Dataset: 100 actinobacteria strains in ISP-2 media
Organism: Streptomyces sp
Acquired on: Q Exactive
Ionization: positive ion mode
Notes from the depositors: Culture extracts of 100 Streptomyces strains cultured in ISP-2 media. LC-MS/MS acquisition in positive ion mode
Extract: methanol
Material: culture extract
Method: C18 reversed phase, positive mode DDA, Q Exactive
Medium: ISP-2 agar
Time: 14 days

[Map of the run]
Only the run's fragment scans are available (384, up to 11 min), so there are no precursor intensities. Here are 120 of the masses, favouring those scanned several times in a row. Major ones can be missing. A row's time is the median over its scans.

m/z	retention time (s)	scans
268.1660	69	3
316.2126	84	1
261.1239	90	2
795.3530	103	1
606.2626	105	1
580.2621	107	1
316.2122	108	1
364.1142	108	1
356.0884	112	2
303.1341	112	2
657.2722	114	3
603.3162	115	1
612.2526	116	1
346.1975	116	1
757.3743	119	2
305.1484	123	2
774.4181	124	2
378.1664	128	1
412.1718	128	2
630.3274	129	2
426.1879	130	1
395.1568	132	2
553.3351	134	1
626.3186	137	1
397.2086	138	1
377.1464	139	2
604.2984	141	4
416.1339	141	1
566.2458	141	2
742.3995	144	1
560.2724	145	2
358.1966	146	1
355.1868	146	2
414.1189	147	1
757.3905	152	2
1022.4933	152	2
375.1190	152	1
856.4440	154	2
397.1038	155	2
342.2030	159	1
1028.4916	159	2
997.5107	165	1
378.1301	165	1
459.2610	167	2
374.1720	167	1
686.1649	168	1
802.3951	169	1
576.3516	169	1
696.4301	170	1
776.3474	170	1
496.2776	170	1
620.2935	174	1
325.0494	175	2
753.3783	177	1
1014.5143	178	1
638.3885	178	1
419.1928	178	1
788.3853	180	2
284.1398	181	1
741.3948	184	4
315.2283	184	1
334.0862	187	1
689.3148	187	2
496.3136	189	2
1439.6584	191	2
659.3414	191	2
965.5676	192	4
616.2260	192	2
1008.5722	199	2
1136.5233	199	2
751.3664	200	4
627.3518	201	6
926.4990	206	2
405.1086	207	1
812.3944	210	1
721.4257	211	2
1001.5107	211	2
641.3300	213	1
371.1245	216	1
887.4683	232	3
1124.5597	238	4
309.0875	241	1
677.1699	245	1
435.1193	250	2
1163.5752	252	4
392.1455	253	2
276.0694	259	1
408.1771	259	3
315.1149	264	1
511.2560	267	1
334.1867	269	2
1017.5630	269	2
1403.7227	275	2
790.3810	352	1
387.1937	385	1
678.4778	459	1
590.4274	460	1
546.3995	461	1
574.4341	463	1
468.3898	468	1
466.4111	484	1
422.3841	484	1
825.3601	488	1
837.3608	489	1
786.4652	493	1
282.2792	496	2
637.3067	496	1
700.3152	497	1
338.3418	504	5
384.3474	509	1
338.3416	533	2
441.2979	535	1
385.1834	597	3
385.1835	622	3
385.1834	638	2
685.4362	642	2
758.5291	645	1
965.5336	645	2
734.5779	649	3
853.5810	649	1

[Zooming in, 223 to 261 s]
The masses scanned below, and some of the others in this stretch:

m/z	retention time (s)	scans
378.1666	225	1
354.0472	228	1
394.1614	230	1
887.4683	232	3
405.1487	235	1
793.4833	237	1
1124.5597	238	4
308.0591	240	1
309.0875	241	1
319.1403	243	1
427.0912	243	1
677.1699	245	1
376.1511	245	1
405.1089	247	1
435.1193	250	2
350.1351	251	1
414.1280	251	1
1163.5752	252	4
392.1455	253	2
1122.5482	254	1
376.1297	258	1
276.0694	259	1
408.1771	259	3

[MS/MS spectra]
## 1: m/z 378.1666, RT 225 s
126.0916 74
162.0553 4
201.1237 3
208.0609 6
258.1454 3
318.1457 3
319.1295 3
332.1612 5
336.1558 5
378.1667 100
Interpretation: Likely formula C18H23N3O6 ([M+H]+, ion C18H24N3O6+).
Fragment ions:
  126.0916 C7H12NO+
  162.0553 C9H8NO2+
  201.1237 C9H17N2O3+
  208.0609 C10H10NO4+
  258.1454 C11H20N3O4+
  318.1457 C16H20N3O4+ loss of C2H4O2
  319.1295 C16H19N2O5+ loss of C2H5NO
  332.1612 C17H22N3O4+ loss of CH2O2
  336.1558 C16H22N3O5+ loss of C2H2O
  378.1667 C18H24N3O6+ precursor

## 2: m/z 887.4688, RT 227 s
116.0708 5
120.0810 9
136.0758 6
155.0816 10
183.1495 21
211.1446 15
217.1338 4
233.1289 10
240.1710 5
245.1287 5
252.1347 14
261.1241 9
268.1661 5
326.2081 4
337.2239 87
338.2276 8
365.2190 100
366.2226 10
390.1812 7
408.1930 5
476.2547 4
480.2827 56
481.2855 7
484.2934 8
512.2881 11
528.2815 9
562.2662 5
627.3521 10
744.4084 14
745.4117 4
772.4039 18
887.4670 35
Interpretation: Likely formula C46H62N8O10 ([M+H]+, ion C46H63N8O10+). Likely class: Carboxylic acids and derivatives.
Fragment ions:
  116.0708 C5H10NO2+
  120.0810 C8H10N+
  136.0758 C8H10NO+
  155.0816 C7H11N2O2+
  183.1495 C10H19N2O+
  211.1446 C11H19N2O2+
  217.1338 C13H17N2O+
  233.1289 C13H17N2O2+
  240.1710 C12H22N3O2+
  245.1287 C14H17N2O2+
  252.1347 C12H18N3O3+
  261.1241 C14H17N2O3+
  268.1661 C13H22N3O3+
  887.4670 C46H63N8O10+ precursor

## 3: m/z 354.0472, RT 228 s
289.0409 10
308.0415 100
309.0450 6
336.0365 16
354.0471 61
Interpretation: Ion formula probably C15H16NO5S2+.
Fragment ions:
  308.0415 C14H14NO3S2+ loss of CH2O2
  336.0365 C15H14NO4S2+ loss of H2O
  354.0471 C15H16NO5S2+ precursor

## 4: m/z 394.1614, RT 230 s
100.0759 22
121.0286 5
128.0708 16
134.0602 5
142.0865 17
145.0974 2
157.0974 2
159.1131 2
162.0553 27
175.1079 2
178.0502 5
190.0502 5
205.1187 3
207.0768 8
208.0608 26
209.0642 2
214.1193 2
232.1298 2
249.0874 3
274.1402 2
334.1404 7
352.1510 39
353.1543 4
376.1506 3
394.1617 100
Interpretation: Likely formula C18H23N3O7 ([M+H]+, ion C18H24N3O7+).
Fragment ions:
  100.0759 C5H10NO+
  121.0286 C7H5O2+
  128.0708 C6H10NO2+
  134.0602 C8H8NO+
  142.0865 C7H12NO2+
  145.0974 C6H13N2O2+
  157.0974 C7H13N2O2+
  159.1131 C7H15N2O2+
  162.0553 C9H8NO2+
  175.1079 C7H15N2O3+
  178.0502 C9H8NO3+
  190.0502 C10H8NO3+
  205.1187 C8H17N2O4+
  207.0768 C10H11N2O3+
  208.0608 C10H10NO4+
  214.1193 C9H16N3O3+
  232.1298 C9H18N3O4+
  249.0874 C12H13N2O4+
  274.1402 C11H20N3O5+
  334.1404 C16H20N3O5+ loss of C2H4O2
  352.1510 C16H22N3O6+ loss of C2H2O
  376.1506 C18H22N3O6+ loss of H2O
  394.1617 C18H24N3O7+ precursor
Ranked candidates for C18H23N3O7 [M+H]+:
  CC(=O)N(O)CCCCC(NC(=O)C1COC(c2ccccc2O)=N1)C(=O)O (in silico) (16%)
  not listed (84%)

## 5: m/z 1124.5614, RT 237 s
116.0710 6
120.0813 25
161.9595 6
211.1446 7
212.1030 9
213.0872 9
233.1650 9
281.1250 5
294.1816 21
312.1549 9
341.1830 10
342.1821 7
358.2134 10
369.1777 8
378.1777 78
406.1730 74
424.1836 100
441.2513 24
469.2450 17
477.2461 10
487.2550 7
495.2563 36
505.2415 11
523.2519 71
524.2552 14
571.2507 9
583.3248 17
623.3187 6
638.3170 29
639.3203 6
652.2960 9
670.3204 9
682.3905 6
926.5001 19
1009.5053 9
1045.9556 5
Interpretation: Low-mass fragments fit 120.0813 C8H10N+, 116.0710 C5H10NO2+. Often a marker: 120.0813 (phenylalanine immonium); isomers are possible. No formula scored well. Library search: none.

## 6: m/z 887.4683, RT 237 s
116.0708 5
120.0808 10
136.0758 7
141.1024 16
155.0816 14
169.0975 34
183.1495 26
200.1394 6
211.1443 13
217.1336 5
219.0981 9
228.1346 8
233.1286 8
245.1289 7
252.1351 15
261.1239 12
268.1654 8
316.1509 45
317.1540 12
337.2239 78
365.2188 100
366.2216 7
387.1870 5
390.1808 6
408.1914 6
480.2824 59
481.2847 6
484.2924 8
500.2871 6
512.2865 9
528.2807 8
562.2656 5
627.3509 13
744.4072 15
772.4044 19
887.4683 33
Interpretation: Likely formula C46H62N8O10 ([M+H]+, ion C46H63N8O10+).
Fragment ions:
  116.0708 C5H10NO2+
  120.0808 C8H10N+
  136.0758 C8H10NO+
  141.1024 C7H13N2O+
  155.0816 C7H11N2O2+
  169.0975 C8H13N2O2+
  183.1495 C10H19N2O+
  200.1394 C9H18N3O2+
  211.1443 C11H19N2O2+
  217.1336 C13H17N2O+
  228.1346 C10H18N3O3+
  233.1286 C13H17N2O2+
  245.1289 C14H17N2O2+
  252.1351 C12H18N3O3+
  261.1239 C14H17N2O3+
  268.1654 C13H22N3O3+
  390.1808 C23H24N3O3+
  887.4683 C46H63N8O10+ precursor

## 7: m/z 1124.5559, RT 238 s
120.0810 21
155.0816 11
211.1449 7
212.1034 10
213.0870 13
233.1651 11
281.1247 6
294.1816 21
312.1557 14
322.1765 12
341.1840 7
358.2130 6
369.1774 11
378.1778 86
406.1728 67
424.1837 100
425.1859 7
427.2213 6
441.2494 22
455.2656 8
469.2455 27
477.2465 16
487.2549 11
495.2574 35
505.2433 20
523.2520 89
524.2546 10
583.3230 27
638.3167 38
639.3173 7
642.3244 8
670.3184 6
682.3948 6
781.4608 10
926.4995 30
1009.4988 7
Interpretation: Low-mass fragments fit 155.0816 C7H11N2O2+, 120.0810 C8H10N+. Often a marker: 120.0810 (phenylalanine immonium); isomers are possible. No formula scored well. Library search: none.

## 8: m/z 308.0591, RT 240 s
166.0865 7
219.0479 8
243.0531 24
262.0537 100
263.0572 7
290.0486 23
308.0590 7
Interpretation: Precursor loses H2O to 290.0486, CH2O2 to 262.0537. Ranked ion formulas (unconfirmed): C14H14NO5S+, score 0.66. Top candidate: [M+H]+ of C14H13NO5S. Assuming C14H14NO5S+: assigned ions: 290.0486 C14H12NO4S+, 262.0537 C13H12NO3S+, 219.0479 C12H11O2S+. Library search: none.

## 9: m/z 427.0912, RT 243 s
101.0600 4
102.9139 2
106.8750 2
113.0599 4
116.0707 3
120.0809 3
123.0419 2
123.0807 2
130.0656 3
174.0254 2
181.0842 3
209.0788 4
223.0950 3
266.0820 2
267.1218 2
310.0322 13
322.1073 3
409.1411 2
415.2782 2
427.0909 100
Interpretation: Low-mass fragments fit 130.0656 C9H8N+, 123.0807 C8H11O+, 120.0809 C8H10N+, 116.0707 C5H10NO2+, 113.0599 C6H9O2+, 101.0600 C5H9O2+. Often a marker: 130.0656 (indole methylene), 120.0809 (phenylalanine immonium); isomers are possible. Ranked ion formulas (unconfirmed): C16H19N4O8S+, score 0.12. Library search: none.

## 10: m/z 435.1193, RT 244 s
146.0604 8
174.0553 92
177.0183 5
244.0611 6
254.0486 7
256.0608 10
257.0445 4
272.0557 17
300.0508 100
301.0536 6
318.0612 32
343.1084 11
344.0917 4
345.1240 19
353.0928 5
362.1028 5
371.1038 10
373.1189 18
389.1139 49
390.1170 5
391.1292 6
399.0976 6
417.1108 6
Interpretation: Precursor loses CH2O2 to 389.1139. Ranked ion formulas (unconfirmed): C23H19N2O7+, score 0.83. Top candidate: [M+H]+ of C23H18N2O7. Assuming C23H19N2O7+: assigned product ions: 399.0976 C23H15N2O5+, 391.1292 C22H19N2O5+, 389.1139 C22H17N2O5+, 373.1189 C22H17N2O4+, 371.1038 C22H15N2O4+, 362.1028 C21H16NO5+, 353.0928 C22H13N2O3+, 345.1240 C21H17N2O3+, 344.0917 C21H14NO4+, 343.1084 C21H15N2O3+, 318.0612 C15H12NO7+, 300.0508 C15H10NO6+, 272.0557 C14H10NO5+, 257.0445 C14H9O5+, 256.0608 C14H10NO4+, 244.0611 C13H10NO4+, 177.0183 C9H5O4+, 174.0553 C10H8NO2+, 146.0604 C9H8NO+. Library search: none.

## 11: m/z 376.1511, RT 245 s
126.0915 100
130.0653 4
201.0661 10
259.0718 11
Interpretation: Low-mass fragments fit 126.0915 C7H12NO+. Ranked ion formulas (unconfirmed): C18H22N3O6+, score 0.10. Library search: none.

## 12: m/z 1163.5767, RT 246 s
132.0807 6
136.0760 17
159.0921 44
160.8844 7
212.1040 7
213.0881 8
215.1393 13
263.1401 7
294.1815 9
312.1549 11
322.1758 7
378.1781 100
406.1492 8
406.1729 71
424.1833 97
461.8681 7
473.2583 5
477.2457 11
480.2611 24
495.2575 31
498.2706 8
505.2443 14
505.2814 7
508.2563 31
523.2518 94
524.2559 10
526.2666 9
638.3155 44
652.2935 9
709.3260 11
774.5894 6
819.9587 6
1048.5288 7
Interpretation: Low-mass fragments fit 159.0921 C10H11N2+, 136.0760 C8H10NO+, 132.0807 C9H10N+. Often a marker: 159.0921 (tryptophan immonium), 136.0760 (tyrosine immonium); isomers are possible. No formula scored well. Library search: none.

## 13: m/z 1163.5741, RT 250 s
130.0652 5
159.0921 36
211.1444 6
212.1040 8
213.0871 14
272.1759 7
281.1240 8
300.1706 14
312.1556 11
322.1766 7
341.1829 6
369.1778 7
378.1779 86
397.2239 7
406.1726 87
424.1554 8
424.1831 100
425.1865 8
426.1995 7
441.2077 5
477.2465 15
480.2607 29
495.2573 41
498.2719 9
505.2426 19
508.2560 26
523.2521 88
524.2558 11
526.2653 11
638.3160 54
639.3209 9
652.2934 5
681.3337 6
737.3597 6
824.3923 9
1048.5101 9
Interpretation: Low-mass fragments fit 159.0921 C10H11N2+, 130.0652 C9H8N+. Often a marker: 159.0921 (tryptophan immonium); isomers are possible. No formula scored well. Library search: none.

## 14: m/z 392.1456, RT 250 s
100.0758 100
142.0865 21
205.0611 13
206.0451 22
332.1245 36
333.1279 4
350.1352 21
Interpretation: Likely formula C18H21N3O7 ([M+H]+, ion C18H22N3O7+).
Fragment ions:
  100.0758 C5H10NO+
  142.0865 C7H12NO2+
  205.0611 C10H9N2O3+
  206.0451 C10H8NO4+
  332.1245 C16H18N3O5+ loss of C2H4O2
  350.1352 C16H20N3O6+ loss of C2H2O
Ranked candidates for C18H21N3O7 [M+H]+:
  CC(=O)N(O)CCCCC(NC(=O)c1coc(-c2ccccc2O)n1)C(=O)O (in silico) (19%)
  not listed (81%)

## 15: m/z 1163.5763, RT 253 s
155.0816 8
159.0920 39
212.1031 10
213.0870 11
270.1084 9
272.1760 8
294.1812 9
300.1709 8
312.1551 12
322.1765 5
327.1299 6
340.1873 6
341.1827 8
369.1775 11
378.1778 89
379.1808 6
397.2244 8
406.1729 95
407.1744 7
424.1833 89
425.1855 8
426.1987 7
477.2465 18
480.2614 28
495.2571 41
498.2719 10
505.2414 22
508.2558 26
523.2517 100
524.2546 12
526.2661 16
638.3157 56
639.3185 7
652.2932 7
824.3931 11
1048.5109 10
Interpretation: Low-mass fragments fit 159.0920 C10H11N2+, 155.0816 C7H11N2O2+. Often a marker: 159.0920 (tryptophan immonium); isomers are possible. No formula scored well. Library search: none.

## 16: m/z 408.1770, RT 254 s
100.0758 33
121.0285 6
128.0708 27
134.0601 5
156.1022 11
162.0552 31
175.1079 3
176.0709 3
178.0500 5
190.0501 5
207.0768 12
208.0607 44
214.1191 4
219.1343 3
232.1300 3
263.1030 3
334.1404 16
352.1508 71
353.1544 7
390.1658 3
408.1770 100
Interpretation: Likely formula C19H25N3O7 ([M+H]+, ion C19H26N3O7+).
Fragment ions:
  100.0758 C5H10NO+
  121.0285 C7H5O2+
  128.0708 C6H10NO2+
  134.0601 C8H8NO+
  156.1022 C8H14NO2+
  162.0552 C9H8NO2+
  175.1079 C7H15N2O3+
  176.0709 C10H10NO2+
  178.0500 C9H8NO3+
  190.0501 C10H8NO3+
  207.0768 C10H11N2O3+
  208.0607 C10H10NO4+
  214.1191 C9H16N3O3+
  219.1343 C9H19N2O4+
  232.1300 C9H18N3O4+
  263.1030 C13H15N2O4+
  334.1404 C16H20N3O5+ loss of C3H6O2
  352.1508 C16H22N3O6+ loss of C3H4O
  390.1658 C19H24N3O6+ loss of H2O
  408.1770 C19H26N3O7+ precursor
Ranked candidates for C19H25N3O7 [M+H]+:
  CCC(=O)N(O)CCCCC(NC(=O)C1COC(c2ccccc2O)=N1)C(=O)O (in silico) (16%)
  not listed (84%)

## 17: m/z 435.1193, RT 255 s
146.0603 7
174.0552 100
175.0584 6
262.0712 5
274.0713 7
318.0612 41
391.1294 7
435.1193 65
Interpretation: Ranked ion formulas (unconfirmed): C23H19N2O7+, score 0.76. Top candidate: [M+H]+ of C23H18N2O7. Assuming C23H19N2O7+: fragment formulas: 391.1294 C22H19N2O5+, 318.0612 C15H12NO7+, 274.0713 C14H12NO5+, 262.0712 C13H12NO5+, 174.0552 C10H8NO2+, 146.0603 C9H8NO+. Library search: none.

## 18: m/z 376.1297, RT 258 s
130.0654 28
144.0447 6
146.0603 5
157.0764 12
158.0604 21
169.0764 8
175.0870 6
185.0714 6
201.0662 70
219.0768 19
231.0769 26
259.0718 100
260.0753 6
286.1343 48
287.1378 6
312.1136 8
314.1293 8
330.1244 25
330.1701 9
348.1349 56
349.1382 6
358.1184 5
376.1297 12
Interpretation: Likely formula C21H17N3O4 ([M+H]+, ion C21H18N3O4+).
Fragment ions:
  130.0654 C9H8N+
  144.0447 C9H6NO+
  146.0603 C9H8NO+
  157.0764 C10H9N2+
  158.0604 C10H8NO+
  169.0764 C11H9N2+
  175.0870 C10H11N2O+
  185.0714 C11H9N2O+
  201.0662 C11H9N2O2+
  219.0768 C11H11N2O3+
  231.0769 C12H11N2O3+
  259.0718 C13H11N2O4+
  286.1343 C19H16N3+ loss of C2H2O4
  312.1136 C20H14N3O+ loss of CH2O2 + H2O
  314.1293 C20H16N3O+ loss of CH2O3
  330.1244 C20H16N3O2+ loss of CH2O2
  348.1349 C20H18N3O3+ loss of CO
  358.1184 C21H16N3O3+ loss of H2O
  376.1297 C21H18N3O4+ precursor

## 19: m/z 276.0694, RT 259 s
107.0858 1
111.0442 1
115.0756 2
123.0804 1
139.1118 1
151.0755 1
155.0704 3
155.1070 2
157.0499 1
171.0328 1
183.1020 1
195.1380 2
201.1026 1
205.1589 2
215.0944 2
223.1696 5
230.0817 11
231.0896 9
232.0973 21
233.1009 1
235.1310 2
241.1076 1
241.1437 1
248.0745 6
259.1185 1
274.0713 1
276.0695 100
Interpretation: Precursor loses CO to 248.0745. Low-mass fragments fit 111.0442 C6H7O2+, 107.0858 C8H11+. Ranked ion formulas (unconfirmed): C14H14NO3S+, score 0.37. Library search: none.

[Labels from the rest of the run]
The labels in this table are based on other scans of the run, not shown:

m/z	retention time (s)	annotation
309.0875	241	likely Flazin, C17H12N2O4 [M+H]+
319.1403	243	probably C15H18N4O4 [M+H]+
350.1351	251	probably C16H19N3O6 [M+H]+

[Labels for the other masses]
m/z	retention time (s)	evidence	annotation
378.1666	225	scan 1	probably C18H23N3O6 [M+H]+
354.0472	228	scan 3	tentatively C15H16NO5S2+
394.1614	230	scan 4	probably C18H23N3O7 [M+H]+
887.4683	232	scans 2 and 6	probably C46H62N8O10 [M+H]+
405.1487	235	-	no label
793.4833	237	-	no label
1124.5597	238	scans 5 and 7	no label
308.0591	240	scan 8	no label
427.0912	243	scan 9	no label
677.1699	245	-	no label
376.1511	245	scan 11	no label
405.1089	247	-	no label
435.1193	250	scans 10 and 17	no label
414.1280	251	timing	probably [M+Na]+ of the molecule that gives 392.1455 (C18H21N3O7)
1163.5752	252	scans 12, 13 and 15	no label
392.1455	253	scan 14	probably C18H21N3O7 [M+H]+
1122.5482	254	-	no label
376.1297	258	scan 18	probably C21H17N3O4 [M+H]+
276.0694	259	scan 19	no label
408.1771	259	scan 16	probably C19H25N3O7 [M+H]+

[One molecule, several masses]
- At 253 s, 2 masses probably come from one molecule, C18H21N3O7: 392.1455 [M+H]+ and 414.1280 [M+Na]+.